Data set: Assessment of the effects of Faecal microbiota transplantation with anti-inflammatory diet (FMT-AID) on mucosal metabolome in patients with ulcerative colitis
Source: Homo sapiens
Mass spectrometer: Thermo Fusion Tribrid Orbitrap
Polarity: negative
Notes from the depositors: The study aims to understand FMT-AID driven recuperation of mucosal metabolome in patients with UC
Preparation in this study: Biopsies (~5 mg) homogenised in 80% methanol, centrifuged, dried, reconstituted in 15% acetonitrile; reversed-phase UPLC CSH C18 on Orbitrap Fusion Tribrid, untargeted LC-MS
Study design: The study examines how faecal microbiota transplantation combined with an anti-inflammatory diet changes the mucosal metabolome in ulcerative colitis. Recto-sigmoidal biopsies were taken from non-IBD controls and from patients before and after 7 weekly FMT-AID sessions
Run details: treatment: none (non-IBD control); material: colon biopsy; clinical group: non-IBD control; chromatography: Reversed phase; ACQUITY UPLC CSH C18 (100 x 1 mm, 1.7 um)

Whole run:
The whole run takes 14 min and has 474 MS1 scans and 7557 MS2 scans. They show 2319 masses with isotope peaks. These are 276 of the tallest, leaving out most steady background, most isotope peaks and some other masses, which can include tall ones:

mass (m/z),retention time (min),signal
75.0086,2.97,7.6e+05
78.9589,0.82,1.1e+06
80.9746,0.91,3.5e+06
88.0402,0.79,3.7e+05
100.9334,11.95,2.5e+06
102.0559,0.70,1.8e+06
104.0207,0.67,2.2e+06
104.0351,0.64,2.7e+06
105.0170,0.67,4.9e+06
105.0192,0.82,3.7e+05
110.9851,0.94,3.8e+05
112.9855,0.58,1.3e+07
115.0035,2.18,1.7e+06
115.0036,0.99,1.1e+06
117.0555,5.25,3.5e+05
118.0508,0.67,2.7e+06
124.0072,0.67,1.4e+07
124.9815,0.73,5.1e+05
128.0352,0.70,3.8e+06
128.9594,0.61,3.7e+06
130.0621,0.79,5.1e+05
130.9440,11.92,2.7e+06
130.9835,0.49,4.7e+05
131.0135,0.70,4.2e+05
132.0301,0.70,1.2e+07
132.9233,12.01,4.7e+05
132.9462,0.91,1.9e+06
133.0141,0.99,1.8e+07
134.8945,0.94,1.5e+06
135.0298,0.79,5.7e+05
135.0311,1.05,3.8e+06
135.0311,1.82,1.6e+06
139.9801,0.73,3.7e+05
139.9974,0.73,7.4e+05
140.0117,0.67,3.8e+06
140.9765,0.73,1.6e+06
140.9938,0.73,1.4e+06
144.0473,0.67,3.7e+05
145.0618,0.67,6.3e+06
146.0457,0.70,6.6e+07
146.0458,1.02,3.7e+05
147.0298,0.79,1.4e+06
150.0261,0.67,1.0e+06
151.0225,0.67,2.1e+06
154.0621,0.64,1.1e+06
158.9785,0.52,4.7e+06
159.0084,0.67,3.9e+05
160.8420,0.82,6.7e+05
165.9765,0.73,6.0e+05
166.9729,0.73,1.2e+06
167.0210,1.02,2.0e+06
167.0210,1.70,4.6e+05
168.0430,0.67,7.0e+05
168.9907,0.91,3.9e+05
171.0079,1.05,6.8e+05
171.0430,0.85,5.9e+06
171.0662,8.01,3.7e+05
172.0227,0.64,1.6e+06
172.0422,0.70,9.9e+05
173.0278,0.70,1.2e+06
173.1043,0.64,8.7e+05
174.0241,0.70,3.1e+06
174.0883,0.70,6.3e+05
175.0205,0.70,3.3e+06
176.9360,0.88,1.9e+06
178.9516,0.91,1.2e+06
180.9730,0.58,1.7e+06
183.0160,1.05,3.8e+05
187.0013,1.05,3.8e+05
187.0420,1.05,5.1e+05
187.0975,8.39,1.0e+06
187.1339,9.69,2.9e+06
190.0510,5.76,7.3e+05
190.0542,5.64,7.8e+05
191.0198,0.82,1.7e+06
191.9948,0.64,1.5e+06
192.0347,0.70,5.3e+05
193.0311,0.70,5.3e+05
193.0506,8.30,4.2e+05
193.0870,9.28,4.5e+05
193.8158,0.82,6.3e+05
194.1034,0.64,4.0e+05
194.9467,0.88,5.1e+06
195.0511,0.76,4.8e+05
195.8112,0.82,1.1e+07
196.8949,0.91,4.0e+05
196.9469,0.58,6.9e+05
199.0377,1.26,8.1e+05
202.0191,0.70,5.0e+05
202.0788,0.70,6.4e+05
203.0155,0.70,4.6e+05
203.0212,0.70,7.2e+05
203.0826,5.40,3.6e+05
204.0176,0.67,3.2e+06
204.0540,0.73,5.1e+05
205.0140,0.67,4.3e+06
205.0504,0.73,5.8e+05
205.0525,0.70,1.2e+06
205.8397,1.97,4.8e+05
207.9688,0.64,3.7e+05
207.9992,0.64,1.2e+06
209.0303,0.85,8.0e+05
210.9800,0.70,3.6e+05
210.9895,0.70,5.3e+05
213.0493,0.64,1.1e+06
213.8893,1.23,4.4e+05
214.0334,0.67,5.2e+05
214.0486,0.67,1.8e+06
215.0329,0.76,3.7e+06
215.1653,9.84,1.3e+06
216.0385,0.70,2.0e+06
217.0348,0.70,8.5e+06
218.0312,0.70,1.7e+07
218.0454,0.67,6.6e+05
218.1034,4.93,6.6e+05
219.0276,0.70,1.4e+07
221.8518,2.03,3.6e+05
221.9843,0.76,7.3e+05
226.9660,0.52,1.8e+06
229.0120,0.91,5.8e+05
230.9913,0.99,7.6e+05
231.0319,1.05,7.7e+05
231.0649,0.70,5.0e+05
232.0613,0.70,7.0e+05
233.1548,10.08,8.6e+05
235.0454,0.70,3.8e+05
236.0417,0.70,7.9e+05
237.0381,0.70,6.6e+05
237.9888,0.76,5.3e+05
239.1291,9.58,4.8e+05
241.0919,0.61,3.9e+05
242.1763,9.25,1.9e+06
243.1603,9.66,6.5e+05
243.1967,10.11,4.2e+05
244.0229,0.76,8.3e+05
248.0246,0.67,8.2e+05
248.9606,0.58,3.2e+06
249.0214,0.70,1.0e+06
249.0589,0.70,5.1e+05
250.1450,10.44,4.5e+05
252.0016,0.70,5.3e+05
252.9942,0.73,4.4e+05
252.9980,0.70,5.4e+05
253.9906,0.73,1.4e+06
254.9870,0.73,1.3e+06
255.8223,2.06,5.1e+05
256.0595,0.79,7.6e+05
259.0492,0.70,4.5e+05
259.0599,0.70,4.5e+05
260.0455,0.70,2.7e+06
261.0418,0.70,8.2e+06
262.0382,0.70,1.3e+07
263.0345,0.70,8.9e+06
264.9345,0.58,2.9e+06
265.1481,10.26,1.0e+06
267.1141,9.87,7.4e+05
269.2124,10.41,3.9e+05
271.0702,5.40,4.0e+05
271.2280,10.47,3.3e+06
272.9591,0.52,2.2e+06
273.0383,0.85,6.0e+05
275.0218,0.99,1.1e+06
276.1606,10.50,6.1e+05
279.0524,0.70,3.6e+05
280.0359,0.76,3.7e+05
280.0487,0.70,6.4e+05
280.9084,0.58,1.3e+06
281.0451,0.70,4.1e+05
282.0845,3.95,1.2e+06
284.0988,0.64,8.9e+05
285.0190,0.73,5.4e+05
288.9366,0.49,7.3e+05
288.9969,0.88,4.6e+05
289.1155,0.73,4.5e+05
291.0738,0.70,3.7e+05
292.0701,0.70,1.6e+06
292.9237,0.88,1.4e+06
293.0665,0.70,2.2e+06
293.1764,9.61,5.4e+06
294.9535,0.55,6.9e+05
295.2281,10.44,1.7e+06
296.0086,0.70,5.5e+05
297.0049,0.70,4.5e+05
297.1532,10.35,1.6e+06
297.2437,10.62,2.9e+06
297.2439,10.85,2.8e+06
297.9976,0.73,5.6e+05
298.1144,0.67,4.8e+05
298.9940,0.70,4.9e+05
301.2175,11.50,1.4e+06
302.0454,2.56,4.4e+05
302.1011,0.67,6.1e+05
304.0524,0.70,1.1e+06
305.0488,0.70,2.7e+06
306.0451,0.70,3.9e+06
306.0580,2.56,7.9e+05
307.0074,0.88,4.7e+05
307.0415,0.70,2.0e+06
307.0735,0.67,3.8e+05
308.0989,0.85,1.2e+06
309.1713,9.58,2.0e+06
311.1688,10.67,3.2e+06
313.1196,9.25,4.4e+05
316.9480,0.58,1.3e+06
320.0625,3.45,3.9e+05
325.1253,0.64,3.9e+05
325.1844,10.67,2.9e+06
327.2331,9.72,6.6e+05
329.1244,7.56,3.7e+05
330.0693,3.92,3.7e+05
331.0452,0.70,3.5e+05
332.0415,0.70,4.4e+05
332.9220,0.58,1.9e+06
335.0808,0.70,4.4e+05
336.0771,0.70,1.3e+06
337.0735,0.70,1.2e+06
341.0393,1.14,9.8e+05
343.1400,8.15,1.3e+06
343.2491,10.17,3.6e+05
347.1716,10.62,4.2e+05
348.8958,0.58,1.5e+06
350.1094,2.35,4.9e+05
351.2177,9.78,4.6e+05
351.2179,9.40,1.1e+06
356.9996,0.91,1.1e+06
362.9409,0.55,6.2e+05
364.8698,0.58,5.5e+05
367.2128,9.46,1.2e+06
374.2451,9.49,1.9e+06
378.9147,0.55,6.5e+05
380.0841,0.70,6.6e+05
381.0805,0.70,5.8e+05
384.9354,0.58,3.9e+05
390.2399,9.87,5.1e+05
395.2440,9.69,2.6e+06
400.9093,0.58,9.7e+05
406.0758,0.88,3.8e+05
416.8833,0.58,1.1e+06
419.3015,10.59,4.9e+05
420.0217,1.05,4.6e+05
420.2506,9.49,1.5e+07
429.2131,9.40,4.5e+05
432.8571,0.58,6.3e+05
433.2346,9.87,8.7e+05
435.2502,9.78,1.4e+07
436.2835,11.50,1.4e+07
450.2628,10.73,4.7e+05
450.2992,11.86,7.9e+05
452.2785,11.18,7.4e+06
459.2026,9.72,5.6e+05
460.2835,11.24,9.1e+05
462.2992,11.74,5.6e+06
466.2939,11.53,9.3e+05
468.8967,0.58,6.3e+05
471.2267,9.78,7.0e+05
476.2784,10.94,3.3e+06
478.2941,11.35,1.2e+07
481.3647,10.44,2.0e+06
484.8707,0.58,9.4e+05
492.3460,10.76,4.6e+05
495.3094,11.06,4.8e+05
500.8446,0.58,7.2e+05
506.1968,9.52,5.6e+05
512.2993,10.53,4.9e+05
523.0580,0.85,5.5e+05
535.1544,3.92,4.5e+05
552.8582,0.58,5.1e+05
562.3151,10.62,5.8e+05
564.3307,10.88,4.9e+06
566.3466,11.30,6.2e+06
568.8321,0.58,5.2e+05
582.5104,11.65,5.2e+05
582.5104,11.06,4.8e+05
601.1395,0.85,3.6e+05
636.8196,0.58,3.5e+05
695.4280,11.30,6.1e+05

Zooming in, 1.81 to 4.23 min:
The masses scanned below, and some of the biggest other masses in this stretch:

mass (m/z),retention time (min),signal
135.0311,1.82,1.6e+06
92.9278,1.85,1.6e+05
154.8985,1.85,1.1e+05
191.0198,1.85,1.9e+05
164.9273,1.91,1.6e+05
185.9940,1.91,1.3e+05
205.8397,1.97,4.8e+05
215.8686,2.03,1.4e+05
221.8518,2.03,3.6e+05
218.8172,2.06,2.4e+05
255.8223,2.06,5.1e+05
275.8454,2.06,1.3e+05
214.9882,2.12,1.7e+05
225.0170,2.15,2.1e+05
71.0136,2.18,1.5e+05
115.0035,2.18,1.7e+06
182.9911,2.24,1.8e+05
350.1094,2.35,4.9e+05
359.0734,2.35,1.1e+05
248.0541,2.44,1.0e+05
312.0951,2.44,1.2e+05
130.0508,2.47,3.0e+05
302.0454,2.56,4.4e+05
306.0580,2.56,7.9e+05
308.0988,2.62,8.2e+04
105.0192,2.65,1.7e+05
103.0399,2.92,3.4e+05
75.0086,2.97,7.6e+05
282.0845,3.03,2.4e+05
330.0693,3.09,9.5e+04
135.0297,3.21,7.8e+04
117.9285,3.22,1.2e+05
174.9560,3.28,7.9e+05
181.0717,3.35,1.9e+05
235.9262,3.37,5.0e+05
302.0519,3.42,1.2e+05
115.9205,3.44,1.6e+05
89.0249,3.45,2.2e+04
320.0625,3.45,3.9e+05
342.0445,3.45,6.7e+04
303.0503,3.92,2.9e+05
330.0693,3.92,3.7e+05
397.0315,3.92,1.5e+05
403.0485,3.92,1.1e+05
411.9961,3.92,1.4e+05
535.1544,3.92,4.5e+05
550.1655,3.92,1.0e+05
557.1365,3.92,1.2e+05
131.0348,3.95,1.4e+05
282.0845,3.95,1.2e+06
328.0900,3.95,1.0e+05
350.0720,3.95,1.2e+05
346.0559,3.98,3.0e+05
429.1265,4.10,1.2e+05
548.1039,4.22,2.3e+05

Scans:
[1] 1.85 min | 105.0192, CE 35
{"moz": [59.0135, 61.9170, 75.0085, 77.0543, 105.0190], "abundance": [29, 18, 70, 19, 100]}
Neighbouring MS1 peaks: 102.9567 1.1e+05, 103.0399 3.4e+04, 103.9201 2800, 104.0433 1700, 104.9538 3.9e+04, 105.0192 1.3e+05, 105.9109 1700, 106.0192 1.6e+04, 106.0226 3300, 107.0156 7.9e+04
Composition C3H5O4-; not identified further.
Peak formulas, by exact mass:
105.0190 C3H5O4- precursor
75.0085 C2H3O3- (loss of CH2O)
59.0135 C2H3O2- (loss of CH2O2)

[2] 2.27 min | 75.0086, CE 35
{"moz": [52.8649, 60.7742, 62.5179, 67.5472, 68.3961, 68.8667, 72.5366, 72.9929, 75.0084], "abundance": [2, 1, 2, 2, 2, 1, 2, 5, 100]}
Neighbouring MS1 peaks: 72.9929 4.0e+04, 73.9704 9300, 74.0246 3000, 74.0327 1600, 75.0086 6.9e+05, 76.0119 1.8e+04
Composition C2H3O3-; not identified further. A better scan would help confirm this.

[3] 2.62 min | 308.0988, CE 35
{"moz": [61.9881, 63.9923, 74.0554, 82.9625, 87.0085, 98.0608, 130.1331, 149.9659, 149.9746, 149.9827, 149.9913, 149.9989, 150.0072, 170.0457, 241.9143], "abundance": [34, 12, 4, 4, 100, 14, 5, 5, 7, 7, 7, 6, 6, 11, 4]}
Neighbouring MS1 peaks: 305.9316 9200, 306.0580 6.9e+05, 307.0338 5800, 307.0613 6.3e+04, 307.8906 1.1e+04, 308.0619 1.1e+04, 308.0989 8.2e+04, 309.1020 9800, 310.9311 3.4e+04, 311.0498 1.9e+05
Composition C11H18NO9-; not identified further. Likely class: Organooxygen compounds.
Peak formulas, by exact mass:
170.0457 C7H8NO4- (loss of C4H10O5)
98.0608 C5H8NO-
87.0085 C3H3O3-

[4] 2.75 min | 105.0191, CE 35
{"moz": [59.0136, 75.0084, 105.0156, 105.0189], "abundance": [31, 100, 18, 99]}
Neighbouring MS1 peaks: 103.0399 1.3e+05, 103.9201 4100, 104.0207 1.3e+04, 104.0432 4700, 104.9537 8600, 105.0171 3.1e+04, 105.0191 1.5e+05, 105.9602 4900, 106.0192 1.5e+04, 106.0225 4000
Composition C3H5O4-; not identified further. Likely class: Organooxygen compounds.
Peak formulas, by exact mass:
105.0189 C3H5O4- precursor
75.0084 C2H3O3- (loss of CH2O)
59.0136 C2H3O2- (loss of CH2O2)

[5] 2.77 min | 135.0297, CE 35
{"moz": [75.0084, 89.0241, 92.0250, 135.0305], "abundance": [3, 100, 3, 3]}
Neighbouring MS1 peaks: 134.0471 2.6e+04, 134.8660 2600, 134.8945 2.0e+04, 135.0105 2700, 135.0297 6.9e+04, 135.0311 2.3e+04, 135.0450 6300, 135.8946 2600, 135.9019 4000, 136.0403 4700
Composition C4H7O5-; not identified further. Possibly formed in the source.
Peak formulas, by exact mass:
135.0305 C4H7O5- precursor
89.0241 C3H5O3- (loss of CH2O2)

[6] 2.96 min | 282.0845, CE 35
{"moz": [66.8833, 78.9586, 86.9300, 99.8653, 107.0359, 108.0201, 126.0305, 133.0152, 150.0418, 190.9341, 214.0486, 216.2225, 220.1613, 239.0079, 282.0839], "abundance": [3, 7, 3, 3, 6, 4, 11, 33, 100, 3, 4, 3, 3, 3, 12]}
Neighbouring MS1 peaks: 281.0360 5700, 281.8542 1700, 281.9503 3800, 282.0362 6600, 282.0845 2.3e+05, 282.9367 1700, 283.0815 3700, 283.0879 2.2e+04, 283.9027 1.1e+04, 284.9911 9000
Guanosine, C10H13N5O5, [M-H]-, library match (level 2). SMILES N=c1nc(O)c2ncn(C3OC(CO)C(O)C3O)c2[nH]1. Compound class: Nucleosides, nucleotides, and analogues / Purine nucleosides.
Peak formulas, by exact mass:
282.0839 C10H12N5O5- precursor
150.0418 C5H4N5O- (loss of C5H8O4)
126.0305 C4H4N3O2- (loss of C6H8N2O3)
108.0201 C4H2N3O- (loss of C6H10N2O4)
107.0359 C4H3N4- (loss of C6H9NO5)

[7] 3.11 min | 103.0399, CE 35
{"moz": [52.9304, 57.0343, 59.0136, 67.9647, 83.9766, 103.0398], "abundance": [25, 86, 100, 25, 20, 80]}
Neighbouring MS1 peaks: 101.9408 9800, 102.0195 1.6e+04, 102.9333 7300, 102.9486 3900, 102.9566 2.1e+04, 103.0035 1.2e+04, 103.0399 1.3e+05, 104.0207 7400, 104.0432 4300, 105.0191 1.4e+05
Composition C4H7O3-; not identified further.
Peak formulas, by exact mass:
103.0398 C4H7O3- precursor
59.0136 C2H3O2- (loss of C2H4O)
57.0343 C3H5O- (loss of CH2O2)

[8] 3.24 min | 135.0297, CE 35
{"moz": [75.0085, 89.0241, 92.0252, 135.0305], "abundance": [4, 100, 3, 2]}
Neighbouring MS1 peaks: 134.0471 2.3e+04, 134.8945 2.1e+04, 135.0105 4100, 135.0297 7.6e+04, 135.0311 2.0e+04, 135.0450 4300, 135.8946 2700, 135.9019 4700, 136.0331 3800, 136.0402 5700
Composition C4H7O5-; not identified further.
Peak formulas, by exact mass:
135.0305 C4H7O5- precursor
89.0241 C3H5O3- (loss of CH2O2)
75.0085 C2H3O3- (loss of C2H4O2)

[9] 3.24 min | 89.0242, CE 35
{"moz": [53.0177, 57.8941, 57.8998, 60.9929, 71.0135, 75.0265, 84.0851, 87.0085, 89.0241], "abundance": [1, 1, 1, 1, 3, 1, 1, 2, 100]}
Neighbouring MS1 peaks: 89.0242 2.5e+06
[M-H]- of C3H6O3, probably Lactic acid, CC(O)C(=O)O.

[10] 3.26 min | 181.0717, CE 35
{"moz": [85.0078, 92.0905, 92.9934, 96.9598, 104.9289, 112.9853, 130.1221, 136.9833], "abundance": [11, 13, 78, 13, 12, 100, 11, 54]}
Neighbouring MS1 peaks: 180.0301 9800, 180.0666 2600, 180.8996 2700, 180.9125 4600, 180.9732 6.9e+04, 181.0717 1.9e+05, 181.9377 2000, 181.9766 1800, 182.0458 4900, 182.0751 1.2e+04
Ion formula probably C6H13O6-. Much of the strong signal is not assigned to this ion.

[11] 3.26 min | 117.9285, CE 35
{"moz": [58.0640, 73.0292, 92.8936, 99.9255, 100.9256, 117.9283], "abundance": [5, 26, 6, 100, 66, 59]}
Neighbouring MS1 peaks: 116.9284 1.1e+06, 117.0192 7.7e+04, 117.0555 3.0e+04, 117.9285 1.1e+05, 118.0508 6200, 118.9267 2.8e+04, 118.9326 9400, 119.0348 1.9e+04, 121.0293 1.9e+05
Reads as inorganic or metal-containing ion.

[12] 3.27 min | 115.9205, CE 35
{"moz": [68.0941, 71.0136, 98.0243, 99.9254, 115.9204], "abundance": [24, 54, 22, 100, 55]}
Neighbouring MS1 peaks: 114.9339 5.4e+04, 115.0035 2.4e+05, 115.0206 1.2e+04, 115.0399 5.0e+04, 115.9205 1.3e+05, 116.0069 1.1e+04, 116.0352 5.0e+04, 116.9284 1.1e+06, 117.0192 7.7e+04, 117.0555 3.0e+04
Reads as inorganic or metal-containing ion. A better scan would help confirm this.

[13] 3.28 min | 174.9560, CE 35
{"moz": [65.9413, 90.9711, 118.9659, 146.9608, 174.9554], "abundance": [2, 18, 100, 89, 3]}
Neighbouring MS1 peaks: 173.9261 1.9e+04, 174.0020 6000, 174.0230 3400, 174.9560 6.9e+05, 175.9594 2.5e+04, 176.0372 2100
Likely calcium adduct ion: CaC3H3O6-.

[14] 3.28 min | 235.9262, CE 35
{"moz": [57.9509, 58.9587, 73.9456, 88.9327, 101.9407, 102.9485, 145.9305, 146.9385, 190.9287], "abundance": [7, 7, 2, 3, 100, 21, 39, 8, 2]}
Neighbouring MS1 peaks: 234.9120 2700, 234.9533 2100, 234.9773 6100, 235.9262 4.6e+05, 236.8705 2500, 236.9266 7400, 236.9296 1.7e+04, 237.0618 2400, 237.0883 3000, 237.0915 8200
Reads as inorganic or metal-containing ion.

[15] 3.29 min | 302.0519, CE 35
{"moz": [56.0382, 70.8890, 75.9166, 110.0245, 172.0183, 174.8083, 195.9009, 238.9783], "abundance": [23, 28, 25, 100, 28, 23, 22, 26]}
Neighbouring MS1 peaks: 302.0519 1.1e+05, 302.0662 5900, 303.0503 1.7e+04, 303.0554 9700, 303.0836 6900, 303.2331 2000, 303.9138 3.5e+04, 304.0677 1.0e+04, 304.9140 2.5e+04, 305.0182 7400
Composition C11H12NO9-; not identified further. Another ion of the same compound would help confirm this. Much of the strong signal is not assigned to this ion.

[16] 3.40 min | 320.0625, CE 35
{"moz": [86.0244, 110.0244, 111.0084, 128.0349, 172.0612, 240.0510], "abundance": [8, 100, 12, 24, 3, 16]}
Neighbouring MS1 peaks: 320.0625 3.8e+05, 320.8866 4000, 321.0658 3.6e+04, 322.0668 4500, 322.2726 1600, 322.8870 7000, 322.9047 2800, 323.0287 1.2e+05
Likely formula C11H15NO10 ([M-H]-, ion C11H14NO10-). Likely class: Carboxylic acids and derivatives.
Peak formulas, by exact mass:
240.0510 C10H10NO6- (loss of CH4O4)
128.0349 C5H6NO3- (loss of C6H8O7)
111.0084 C5H3O3-
110.0244 C5H4NO2-
86.0244 C3H4NO2-
Structure candidates for C11H15NO10 [M-H]-, most likely first:
O=C(O)CCC(NC(=O)CC(O)(CC(=O)O)C(=O)O)C(=O)O (47%)
O=C(O)CCC(NC(=O)C(O)(CC(=O)O)CC(=O)O)C(=O)O (30%)
other (23%)

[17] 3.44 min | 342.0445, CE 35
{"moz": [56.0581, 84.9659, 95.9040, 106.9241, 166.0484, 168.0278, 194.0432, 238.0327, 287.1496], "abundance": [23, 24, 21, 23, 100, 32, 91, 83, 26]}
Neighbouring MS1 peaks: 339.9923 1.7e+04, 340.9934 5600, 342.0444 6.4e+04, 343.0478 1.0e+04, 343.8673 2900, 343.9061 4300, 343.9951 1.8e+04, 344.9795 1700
Comes out with scan 16, and together they fit one molecule, C11H15NO10, as [M-H]- there and [M+Na-2H]- here. So this ion is probably C11H13NNaO10-.
Peak formulas, by exact mass:
238.0327 C8H9NNaO6- (loss of C3H4O4)
194.0432 C7H9NNaO4- (loss of C4H4O6)
168.0278 C5H7NNaO4- (loss of C6H6O6)
166.0484 C6H9NNaO3- (loss of C5H4O7)

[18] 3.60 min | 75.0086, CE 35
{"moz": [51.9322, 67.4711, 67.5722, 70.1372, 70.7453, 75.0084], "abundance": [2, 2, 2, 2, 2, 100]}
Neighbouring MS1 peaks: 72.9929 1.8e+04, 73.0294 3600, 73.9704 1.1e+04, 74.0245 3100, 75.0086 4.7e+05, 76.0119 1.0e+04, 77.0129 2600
Composition C2H3O3-; not identified further. A better scan would help confirm this.

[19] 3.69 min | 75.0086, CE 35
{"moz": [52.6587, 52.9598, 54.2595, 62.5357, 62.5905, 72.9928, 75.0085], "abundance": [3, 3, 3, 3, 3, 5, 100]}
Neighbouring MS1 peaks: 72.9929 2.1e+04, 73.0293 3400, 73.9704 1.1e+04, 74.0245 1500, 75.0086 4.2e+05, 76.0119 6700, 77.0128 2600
Composition C2H3O3-; not identified further. A better scan would help confirm this.

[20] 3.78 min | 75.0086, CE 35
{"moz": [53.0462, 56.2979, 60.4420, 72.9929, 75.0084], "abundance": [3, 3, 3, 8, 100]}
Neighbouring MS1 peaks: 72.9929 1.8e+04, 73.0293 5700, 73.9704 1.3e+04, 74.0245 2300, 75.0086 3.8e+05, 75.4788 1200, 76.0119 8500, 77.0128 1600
Composition C2H3O3-; not identified further. A better scan would help confirm this.

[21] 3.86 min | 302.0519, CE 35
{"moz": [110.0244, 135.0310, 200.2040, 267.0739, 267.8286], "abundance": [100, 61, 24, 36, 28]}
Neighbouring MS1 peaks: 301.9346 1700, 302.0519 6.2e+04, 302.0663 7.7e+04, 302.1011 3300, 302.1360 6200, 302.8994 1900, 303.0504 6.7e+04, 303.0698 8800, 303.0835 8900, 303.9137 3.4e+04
Ion formula probably C11H12NO9-. A better scan would help confirm this. The spectrum may be mixed.

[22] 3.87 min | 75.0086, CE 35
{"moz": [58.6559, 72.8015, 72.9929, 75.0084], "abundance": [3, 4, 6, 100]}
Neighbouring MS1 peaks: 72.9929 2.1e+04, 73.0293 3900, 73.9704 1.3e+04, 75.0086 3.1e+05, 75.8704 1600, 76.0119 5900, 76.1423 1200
Composition C2H3O3-; not identified further. A better scan would help confirm this.

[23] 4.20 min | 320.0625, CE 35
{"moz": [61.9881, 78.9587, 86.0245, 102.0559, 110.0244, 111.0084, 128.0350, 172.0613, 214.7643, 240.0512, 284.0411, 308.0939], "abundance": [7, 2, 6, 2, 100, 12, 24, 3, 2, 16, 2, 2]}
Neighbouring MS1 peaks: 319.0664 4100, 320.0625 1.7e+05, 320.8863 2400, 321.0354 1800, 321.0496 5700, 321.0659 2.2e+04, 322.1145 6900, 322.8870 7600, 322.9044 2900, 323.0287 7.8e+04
Likely formula C11H15NO10 ([M-H]-, ion C11H14NO10-). Likely class: Carboxylic acids and derivatives.
Peak formulas, by exact mass:
240.0512 C10H10NO6- (loss of CH4O4)
128.0350 C5H6NO3- (loss of C6H8O7)
111.0084 C5H3O3-
110.0244 C5H4NO2-
86.0245 C3H4NO2-
Structure candidates for C11H15NO10 [M-H]-, most likely first:
O=C(O)CCC(NC(=O)CC(O)(CC(=O)O)C(=O)O)C(=O)O (47%)
O=C(O)CCC(NC(=O)C(O)(CC(=O)O)CC(=O)O)C(=O)O (30%)
other (23%)

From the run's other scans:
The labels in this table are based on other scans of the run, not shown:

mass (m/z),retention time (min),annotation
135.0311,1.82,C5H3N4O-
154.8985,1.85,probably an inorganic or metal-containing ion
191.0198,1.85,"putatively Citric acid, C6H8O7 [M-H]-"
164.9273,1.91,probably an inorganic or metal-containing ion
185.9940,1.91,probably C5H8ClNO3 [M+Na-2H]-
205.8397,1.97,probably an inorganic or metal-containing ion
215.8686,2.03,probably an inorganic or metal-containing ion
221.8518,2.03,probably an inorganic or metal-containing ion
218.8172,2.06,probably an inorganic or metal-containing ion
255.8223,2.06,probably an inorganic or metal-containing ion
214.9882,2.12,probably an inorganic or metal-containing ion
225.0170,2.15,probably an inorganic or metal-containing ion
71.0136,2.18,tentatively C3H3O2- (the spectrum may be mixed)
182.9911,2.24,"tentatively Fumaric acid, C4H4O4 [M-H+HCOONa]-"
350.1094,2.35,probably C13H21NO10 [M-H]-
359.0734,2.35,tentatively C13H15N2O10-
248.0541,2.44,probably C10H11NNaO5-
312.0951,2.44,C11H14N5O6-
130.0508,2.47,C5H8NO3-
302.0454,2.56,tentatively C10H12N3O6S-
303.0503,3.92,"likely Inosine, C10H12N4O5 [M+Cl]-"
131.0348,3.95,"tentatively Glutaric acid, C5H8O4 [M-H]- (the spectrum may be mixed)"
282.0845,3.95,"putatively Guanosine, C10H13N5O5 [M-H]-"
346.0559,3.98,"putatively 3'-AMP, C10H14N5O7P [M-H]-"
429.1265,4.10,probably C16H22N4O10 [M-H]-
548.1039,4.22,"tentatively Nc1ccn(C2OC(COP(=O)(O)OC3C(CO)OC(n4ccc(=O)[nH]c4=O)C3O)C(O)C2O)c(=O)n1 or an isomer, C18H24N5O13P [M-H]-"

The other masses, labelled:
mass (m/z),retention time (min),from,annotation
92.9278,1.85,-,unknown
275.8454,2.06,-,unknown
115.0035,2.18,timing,probably [M-H]- of the molecule that gives 182.9911 (tentatively Fumaric acid)
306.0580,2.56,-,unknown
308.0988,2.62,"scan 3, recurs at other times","C11H18NO9- (perhaps background, or a peak's tail)"
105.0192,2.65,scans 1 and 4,C3H5O4-
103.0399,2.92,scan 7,C4H7O3-
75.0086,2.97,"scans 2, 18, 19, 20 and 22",probably C2H3O3-
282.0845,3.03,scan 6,"putatively Guanosine, C10H13N5O5 [M-H]-"
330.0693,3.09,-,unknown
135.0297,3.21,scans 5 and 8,C4H7O5-
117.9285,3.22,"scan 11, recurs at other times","probably an inorganic or metal-containing ion (perhaps background, or a peak's tail)"
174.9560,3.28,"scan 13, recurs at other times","probably a calcium adduct ion (perhaps background, or a peak's tail)"
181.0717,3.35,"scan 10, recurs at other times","tentatively C6H13O6- (the spectrum may be mixed) (perhaps background, or a peak's tail)"
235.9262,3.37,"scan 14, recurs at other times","probably an inorganic or metal-containing ion (perhaps background, or a peak's tail)"
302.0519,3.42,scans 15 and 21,probably C11H12NO9- (the spectrum may be mixed)
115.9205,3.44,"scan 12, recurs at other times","probably an inorganic or metal-containing ion (perhaps background, or a peak's tail)"
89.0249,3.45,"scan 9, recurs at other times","likely Lactic acid, C3H6O3 [M-H]- (perhaps background, or a peak's tail)"
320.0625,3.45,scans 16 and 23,probably C11H15NO10 [M-H]-
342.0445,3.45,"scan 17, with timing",probably [M+Na-2H]- of the molecule that gives 320.0625 (C11H15NO10)
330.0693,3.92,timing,probably [M+NO3]- of the molecule that gives 303.0503 (likely Inosine)
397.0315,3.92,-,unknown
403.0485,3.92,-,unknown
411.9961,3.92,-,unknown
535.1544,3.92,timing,probably [2M-H]- of the molecule that gives 303.0503 (likely Inosine)
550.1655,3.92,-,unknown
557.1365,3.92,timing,probably [2M+Na-2H]- of the molecule that gives 303.0503 (likely Inosine)
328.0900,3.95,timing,probably [M+HCOO]- of the molecule that gives 282.0845 (putatively Guanosine)
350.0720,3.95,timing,probably [M-H+HCOONa]- of the molecule that gives 282.0845 (putatively Guanosine)

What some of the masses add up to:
- At 2.24 min, 2 masses probably come from one molecule, tentatively Fumaric acid (C4H4O4): 182.9911 [M-H+HCOONa]- and 115.0035 [M-H]-.
- At 3.45 min, 2 masses probably come from one molecule, C11H15NO10: 320.0625 [M-H]- and 342.0445 [M+Na-2H]-.
- At 3.92 min, 4 masses probably come from one molecule, likely Inosine (C10H12N4O5): 303.0503 [M+Cl]-, 330.0693 [M+NO3]-, 535.1544 [2M-H]- and 557.1365 [2M+Na-2H]-.
- At 3.95 min, 3 masses probably come from one molecule, putatively Guanosine (C10H13N5O5): 282.0845 [M-H]-, 328.0900 [M+HCOO]- and 350.0720 [M-H+HCOONa]-.